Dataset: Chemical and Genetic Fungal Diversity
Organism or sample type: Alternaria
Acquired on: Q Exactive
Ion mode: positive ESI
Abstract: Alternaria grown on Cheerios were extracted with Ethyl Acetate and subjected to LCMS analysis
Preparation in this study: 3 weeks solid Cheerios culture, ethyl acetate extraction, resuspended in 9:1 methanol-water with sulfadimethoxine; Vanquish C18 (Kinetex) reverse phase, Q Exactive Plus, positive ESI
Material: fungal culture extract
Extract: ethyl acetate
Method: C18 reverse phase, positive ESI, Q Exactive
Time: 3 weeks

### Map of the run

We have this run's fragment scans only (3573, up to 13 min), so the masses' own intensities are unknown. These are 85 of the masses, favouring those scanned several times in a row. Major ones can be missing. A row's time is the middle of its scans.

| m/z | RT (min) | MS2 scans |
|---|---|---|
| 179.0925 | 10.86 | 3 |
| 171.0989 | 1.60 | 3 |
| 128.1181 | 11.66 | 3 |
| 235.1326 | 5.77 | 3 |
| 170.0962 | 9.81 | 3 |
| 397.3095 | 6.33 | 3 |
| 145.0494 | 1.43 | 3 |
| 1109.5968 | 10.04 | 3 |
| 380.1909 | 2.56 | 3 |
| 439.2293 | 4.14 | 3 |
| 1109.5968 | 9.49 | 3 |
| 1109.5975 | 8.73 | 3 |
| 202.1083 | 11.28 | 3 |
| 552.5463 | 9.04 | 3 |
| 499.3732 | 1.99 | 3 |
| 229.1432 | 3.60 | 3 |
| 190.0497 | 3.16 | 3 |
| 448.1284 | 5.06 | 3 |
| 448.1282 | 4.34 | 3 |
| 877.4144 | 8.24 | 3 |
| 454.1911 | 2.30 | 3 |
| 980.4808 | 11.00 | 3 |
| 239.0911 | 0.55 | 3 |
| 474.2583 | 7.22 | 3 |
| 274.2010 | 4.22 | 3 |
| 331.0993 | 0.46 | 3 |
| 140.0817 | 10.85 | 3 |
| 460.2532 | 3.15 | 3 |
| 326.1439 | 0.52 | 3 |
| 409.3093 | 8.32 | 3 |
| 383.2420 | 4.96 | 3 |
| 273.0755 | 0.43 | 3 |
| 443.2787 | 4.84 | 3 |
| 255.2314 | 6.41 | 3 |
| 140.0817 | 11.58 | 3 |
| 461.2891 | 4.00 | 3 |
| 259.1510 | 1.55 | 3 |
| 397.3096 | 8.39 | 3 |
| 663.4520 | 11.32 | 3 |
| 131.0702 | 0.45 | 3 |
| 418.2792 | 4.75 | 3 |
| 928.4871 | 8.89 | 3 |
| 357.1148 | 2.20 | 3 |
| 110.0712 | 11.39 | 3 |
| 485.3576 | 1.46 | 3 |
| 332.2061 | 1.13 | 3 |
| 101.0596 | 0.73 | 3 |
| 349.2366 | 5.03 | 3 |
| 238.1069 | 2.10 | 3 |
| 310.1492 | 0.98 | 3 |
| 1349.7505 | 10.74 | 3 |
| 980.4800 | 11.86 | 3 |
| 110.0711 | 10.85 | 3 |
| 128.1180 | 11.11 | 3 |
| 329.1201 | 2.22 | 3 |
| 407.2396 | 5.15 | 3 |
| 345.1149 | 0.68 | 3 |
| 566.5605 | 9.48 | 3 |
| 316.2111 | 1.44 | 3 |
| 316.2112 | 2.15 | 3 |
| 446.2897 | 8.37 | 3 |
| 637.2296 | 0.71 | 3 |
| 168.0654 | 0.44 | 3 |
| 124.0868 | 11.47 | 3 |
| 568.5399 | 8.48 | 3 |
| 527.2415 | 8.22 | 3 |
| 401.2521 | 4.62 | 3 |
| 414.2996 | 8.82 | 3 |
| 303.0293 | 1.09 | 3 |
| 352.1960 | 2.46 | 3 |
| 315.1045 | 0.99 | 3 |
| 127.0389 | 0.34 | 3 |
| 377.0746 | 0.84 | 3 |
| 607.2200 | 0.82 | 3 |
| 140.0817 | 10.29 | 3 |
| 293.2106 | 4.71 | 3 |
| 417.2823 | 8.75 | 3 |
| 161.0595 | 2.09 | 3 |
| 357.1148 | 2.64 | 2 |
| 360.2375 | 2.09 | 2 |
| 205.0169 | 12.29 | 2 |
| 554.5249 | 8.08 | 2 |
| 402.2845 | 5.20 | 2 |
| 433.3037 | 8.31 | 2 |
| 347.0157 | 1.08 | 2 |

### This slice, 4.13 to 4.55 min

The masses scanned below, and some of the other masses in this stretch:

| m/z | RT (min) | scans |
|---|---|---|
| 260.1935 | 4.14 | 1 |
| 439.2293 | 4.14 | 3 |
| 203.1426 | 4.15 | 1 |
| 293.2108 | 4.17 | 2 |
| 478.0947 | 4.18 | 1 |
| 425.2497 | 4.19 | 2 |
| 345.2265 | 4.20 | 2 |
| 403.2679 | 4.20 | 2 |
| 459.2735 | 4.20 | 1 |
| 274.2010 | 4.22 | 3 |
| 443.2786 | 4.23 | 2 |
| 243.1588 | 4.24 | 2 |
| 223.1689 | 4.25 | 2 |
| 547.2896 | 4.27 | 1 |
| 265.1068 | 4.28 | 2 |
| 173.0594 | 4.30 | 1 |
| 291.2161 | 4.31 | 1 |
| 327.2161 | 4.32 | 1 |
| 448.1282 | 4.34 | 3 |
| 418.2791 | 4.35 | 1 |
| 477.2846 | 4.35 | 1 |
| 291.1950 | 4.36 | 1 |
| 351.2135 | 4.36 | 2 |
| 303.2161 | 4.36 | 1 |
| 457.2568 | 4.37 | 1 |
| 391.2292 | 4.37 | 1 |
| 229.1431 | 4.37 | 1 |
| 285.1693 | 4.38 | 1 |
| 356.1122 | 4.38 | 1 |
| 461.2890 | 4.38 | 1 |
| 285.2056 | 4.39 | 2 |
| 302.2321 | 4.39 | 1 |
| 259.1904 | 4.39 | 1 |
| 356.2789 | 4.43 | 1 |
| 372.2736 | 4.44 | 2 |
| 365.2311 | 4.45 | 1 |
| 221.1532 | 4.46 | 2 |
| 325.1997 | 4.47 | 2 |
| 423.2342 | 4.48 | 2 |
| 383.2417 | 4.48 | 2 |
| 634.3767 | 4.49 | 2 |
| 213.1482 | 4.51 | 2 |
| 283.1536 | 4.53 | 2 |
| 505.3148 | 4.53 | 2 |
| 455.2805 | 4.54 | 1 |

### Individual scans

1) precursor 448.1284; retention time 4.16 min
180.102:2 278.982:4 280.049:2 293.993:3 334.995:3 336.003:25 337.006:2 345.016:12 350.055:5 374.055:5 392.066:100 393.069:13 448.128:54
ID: Reads as metal adduct ion. Confidence 0.50.

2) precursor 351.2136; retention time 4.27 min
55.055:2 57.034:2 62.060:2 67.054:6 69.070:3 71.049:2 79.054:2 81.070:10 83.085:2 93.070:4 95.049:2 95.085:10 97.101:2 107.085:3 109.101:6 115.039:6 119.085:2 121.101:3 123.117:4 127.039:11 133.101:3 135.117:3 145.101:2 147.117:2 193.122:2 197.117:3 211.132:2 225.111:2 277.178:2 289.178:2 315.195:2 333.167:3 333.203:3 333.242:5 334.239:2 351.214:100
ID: C18H32NaO5+; most likely C18H32O5 as [M+Na]+. No structure assigned. A better scan would help confirm this. Confidence 0.82.

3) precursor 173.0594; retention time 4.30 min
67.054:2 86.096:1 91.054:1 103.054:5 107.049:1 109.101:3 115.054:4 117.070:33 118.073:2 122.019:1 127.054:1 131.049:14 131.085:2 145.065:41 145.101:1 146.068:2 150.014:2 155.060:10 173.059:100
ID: Assigned ions: 145.065 C10H9O+, 131.049 C9H7O+, 117.070 C9H9+, 115.054 C9H7+, 103.054 C8H7+. Composition C11H9O2+; not identified further. Confidence 1.00.

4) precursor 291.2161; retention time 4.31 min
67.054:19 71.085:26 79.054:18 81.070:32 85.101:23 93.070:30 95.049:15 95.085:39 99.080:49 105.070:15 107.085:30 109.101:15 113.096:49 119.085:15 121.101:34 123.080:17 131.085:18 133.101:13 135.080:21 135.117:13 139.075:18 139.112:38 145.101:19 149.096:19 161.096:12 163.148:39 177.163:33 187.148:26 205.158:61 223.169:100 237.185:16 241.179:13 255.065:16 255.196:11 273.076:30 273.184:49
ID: Composition C15H31O5+; not identified further. This ion alone may not settle the call. Confidence 0.94.

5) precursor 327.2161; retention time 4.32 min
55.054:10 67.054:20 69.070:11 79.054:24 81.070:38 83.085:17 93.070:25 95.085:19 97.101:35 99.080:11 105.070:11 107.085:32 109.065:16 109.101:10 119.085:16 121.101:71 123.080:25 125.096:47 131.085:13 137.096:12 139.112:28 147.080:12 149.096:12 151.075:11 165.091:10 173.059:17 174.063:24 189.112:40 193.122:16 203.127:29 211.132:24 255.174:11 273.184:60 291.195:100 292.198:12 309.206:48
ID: Peaks explained: 309.206 C18H29O4+, 291.195 C18H27O3+, 273.184 C18H25O2+, 125.096 C8H13O+, 97.101 C7H13+, 81.070 C6H9+. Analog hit: FA 18:2;O3 | [M+H-H2O]+ | delta +15.9949 | +O. Ion formula C18H31O5+. Treat the relationship as a lead only.

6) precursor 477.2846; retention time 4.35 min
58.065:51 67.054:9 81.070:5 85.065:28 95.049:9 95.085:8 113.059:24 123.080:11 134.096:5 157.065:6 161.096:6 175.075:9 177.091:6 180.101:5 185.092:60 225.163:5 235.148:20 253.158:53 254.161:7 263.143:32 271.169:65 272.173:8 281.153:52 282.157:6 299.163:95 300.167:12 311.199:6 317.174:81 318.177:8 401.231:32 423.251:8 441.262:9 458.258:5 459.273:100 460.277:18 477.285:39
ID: C27H41O7+; most likely C27H40O7 as [M+H]+. No structure assigned. Confidence 0.83.

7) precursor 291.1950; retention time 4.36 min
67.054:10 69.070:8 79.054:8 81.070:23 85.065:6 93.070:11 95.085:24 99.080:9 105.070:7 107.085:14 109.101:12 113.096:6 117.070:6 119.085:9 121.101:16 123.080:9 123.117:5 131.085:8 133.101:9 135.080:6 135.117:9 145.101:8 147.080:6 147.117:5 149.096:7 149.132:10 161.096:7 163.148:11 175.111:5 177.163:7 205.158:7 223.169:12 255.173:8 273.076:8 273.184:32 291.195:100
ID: Assigned product ions: 273.184 C18H25O2+, 107.085 C8H11+, 95.085 C7H11+, 81.070 C6H9+. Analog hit: FA 18:2;O3 | [M+H-2H2O]+ | delta -2.0157 | -H2. Ion formula C18H27O3+. The scaffold is a hypothesis.

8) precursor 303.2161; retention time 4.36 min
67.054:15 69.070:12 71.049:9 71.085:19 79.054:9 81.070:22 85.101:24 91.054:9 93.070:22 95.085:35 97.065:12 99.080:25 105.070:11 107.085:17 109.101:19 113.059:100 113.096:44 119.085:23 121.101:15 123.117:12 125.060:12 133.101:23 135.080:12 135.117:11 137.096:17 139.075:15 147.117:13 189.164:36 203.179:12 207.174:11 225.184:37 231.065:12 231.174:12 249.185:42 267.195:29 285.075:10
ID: Assigned product ions: 249.185 C16H25O2+, 113.096 C7H13O+, 113.059 C6H9O2+. C16H31O5+; most likely C16H30O5 as [M+H]+. No structure assigned. Confidence 0.85.

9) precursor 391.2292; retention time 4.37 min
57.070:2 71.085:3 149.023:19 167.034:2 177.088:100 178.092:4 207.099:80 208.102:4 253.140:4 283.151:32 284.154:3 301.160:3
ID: Fragment formulas: 207.099 C8H11N6O+, 177.088 C7H9N6+. C15H30N6O6, seen as [M+H]+. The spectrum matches Hexa(methoxymethyl)melamine, COCN(COC)c1nc(N(COC)COC)nc(N(COC)COC)n1 (MSI level 2). Belongs to Organic nitrogen compounds / Organonitrogen compounds.

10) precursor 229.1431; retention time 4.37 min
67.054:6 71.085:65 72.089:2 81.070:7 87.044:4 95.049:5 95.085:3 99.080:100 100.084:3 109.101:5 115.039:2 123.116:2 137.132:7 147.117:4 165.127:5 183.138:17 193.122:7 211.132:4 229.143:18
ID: Fragment formulas: 99.080 C6H11O+, 71.085 C5H11+. C12H21O4+; most likely C12H20O4 as [M+H]+. No structure assigned. Confidence 0.84.

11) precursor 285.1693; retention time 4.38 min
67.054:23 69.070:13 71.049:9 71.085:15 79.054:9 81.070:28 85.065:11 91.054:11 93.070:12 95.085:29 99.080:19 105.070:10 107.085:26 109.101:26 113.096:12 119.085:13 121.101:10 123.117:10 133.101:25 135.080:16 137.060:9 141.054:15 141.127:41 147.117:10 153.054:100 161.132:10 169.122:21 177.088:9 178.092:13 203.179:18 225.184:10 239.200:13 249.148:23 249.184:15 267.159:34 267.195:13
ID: Peaks explained: 267.159 C15H23O4+, 153.054 C8H9O3+, 141.127 C9H17O+. Composition C15H25O5+; not identified further. Confidence 0.98.

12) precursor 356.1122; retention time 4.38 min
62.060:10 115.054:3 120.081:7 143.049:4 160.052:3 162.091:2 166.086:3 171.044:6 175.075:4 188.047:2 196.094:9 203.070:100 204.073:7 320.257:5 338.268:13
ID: Assigned ions: 203.070 C12H11O3+, 171.044 C11H7O2+, 120.081 C8H10N+, 62.060 C2H8NO+. C19H18NO6+; most likely C19H17NO6 as [M+H]+. No structure assigned. Confidence 0.93. Class: Benzene and substituted derivatives.
Possible structures for C19H17NO6 [M+H]+ (probability):
- 0.27 COc1cc(C=CC=CC(=O)Nc2ccc(O)cc2C(=O)O)ccc1O
- 0.73 not listed

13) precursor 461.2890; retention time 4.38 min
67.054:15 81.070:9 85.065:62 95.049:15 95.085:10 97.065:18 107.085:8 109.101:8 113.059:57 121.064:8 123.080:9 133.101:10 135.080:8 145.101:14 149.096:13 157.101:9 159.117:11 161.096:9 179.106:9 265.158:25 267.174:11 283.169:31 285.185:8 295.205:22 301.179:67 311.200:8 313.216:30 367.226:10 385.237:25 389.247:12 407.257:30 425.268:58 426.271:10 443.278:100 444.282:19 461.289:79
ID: Fragments: 443.278 C27H39O5+, 425.268 C27H37O4+, 301.179 C19H25O3+, 283.169 C19H23O2+, 113.059 C6H9O2+, 85.065 C5H9O+. Composition C27H41O6+; not identified further. Confidence 1.00.

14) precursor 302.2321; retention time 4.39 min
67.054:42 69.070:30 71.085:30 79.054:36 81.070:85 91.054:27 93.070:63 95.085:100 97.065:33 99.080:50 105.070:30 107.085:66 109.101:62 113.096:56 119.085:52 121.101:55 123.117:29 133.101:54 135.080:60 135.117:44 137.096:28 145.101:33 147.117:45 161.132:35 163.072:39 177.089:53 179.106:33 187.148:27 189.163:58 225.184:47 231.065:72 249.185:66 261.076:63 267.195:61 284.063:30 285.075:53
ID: Fragments: 249.185 C16H25O2+, 109.101 C8H13+, 107.085 C8H11+, 95.085 C7H11+, 93.070 C7H9+, 81.070 C6H9+. Tentative composition C16H32NO4+. Confidence 0.79.

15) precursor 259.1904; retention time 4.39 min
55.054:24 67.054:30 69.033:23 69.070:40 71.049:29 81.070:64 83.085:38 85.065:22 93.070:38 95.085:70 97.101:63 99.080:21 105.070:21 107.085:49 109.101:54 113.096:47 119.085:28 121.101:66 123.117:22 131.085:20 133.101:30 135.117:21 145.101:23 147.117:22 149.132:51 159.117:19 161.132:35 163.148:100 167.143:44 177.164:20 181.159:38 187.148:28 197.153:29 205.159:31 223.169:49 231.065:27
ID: Fragments: 163.148 C12H19+, 95.085 C7H11+. C14H27O4+; most likely C14H26O4 as [M+H]+. No structure assigned. Confidence 0.85.

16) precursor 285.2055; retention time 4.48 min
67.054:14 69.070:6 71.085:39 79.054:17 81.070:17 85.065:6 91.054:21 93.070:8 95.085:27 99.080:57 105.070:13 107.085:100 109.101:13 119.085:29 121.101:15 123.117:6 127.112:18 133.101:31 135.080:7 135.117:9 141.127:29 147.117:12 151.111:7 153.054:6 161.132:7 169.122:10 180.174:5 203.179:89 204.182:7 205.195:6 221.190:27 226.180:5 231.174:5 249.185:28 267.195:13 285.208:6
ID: Assigned ions: 203.179 C15H23+, 133.101 C10H13+, 119.085 C9H11+, 107.085 C8H11+, 99.080 C6H11O+, 71.085 C5H11+. C16H29O4+; most likely C16H28O4 as [M+H]+. No structure assigned. Confidence 0.81.

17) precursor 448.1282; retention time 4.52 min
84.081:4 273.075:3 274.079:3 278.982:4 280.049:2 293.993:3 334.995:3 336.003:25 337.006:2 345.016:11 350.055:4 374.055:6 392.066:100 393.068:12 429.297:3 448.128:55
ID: Reads as metal adduct ion. Confidence 0.50.

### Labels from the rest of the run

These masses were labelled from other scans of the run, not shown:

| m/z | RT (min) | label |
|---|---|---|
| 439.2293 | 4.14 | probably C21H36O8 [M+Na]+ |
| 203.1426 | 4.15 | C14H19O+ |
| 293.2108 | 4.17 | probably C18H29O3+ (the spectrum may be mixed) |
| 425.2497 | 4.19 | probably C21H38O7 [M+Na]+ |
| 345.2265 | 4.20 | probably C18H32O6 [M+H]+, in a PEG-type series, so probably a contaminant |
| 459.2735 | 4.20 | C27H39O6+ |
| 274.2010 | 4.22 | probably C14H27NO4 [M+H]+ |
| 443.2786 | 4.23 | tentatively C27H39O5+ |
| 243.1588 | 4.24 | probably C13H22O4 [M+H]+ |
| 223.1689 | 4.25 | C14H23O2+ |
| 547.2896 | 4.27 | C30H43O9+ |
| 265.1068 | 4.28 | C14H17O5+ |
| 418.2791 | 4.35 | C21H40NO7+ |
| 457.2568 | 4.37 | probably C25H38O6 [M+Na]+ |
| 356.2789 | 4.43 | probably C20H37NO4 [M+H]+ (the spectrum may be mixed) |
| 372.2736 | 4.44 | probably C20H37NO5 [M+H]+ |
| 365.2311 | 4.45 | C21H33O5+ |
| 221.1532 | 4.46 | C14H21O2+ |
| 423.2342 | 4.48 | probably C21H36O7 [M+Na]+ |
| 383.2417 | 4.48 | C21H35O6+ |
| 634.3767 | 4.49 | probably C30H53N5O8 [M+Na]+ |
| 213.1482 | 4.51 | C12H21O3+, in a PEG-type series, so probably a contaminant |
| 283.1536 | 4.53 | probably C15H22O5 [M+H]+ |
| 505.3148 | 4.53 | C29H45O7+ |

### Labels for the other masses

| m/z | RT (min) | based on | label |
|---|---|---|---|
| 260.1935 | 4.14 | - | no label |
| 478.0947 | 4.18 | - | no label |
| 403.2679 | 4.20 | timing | probably [M+H]+ of the molecule that gives 425.2497 (C21H38O7) |
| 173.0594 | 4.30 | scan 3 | C11H9O2+ |
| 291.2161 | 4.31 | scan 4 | probably C15H31O5+ |
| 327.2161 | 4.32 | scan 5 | C18H31O5+ |
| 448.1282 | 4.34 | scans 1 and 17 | probably a metal adduct ion |
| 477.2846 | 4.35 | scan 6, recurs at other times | probably C27H40O7 [M+H]+ (perhaps background, or a peak's tail) |
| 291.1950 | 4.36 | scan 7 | C18H27O3+ |
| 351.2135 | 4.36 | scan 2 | probably C18H32O5 [M+Na]+ |
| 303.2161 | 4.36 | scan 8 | probably C16H30O5 [M+H]+ |
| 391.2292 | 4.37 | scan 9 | putatively Hexa(methoxymethyl)melamine, C15H30N6O6 [M+H]+, usually a lab contaminant |
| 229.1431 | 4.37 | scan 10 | probably C12H20O4 [M+H]+ |
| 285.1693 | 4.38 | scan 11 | C15H25O5+ |
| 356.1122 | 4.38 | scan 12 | probably C19H17NO6 [M+H]+ |
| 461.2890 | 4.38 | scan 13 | C27H41O6+ |
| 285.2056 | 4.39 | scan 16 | probably C16H28O4 [M+H]+ |
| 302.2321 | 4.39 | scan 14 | tentatively C16H32NO4+ |
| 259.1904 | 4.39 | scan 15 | probably C14H26O4 [M+H]+ |
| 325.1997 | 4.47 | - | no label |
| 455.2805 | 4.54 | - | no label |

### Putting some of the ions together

- At 4.19 min, 2 masses probably come from one molecule, C21H38O7: 425.2497 [M+Na]+ and 403.2679 [M+H]+.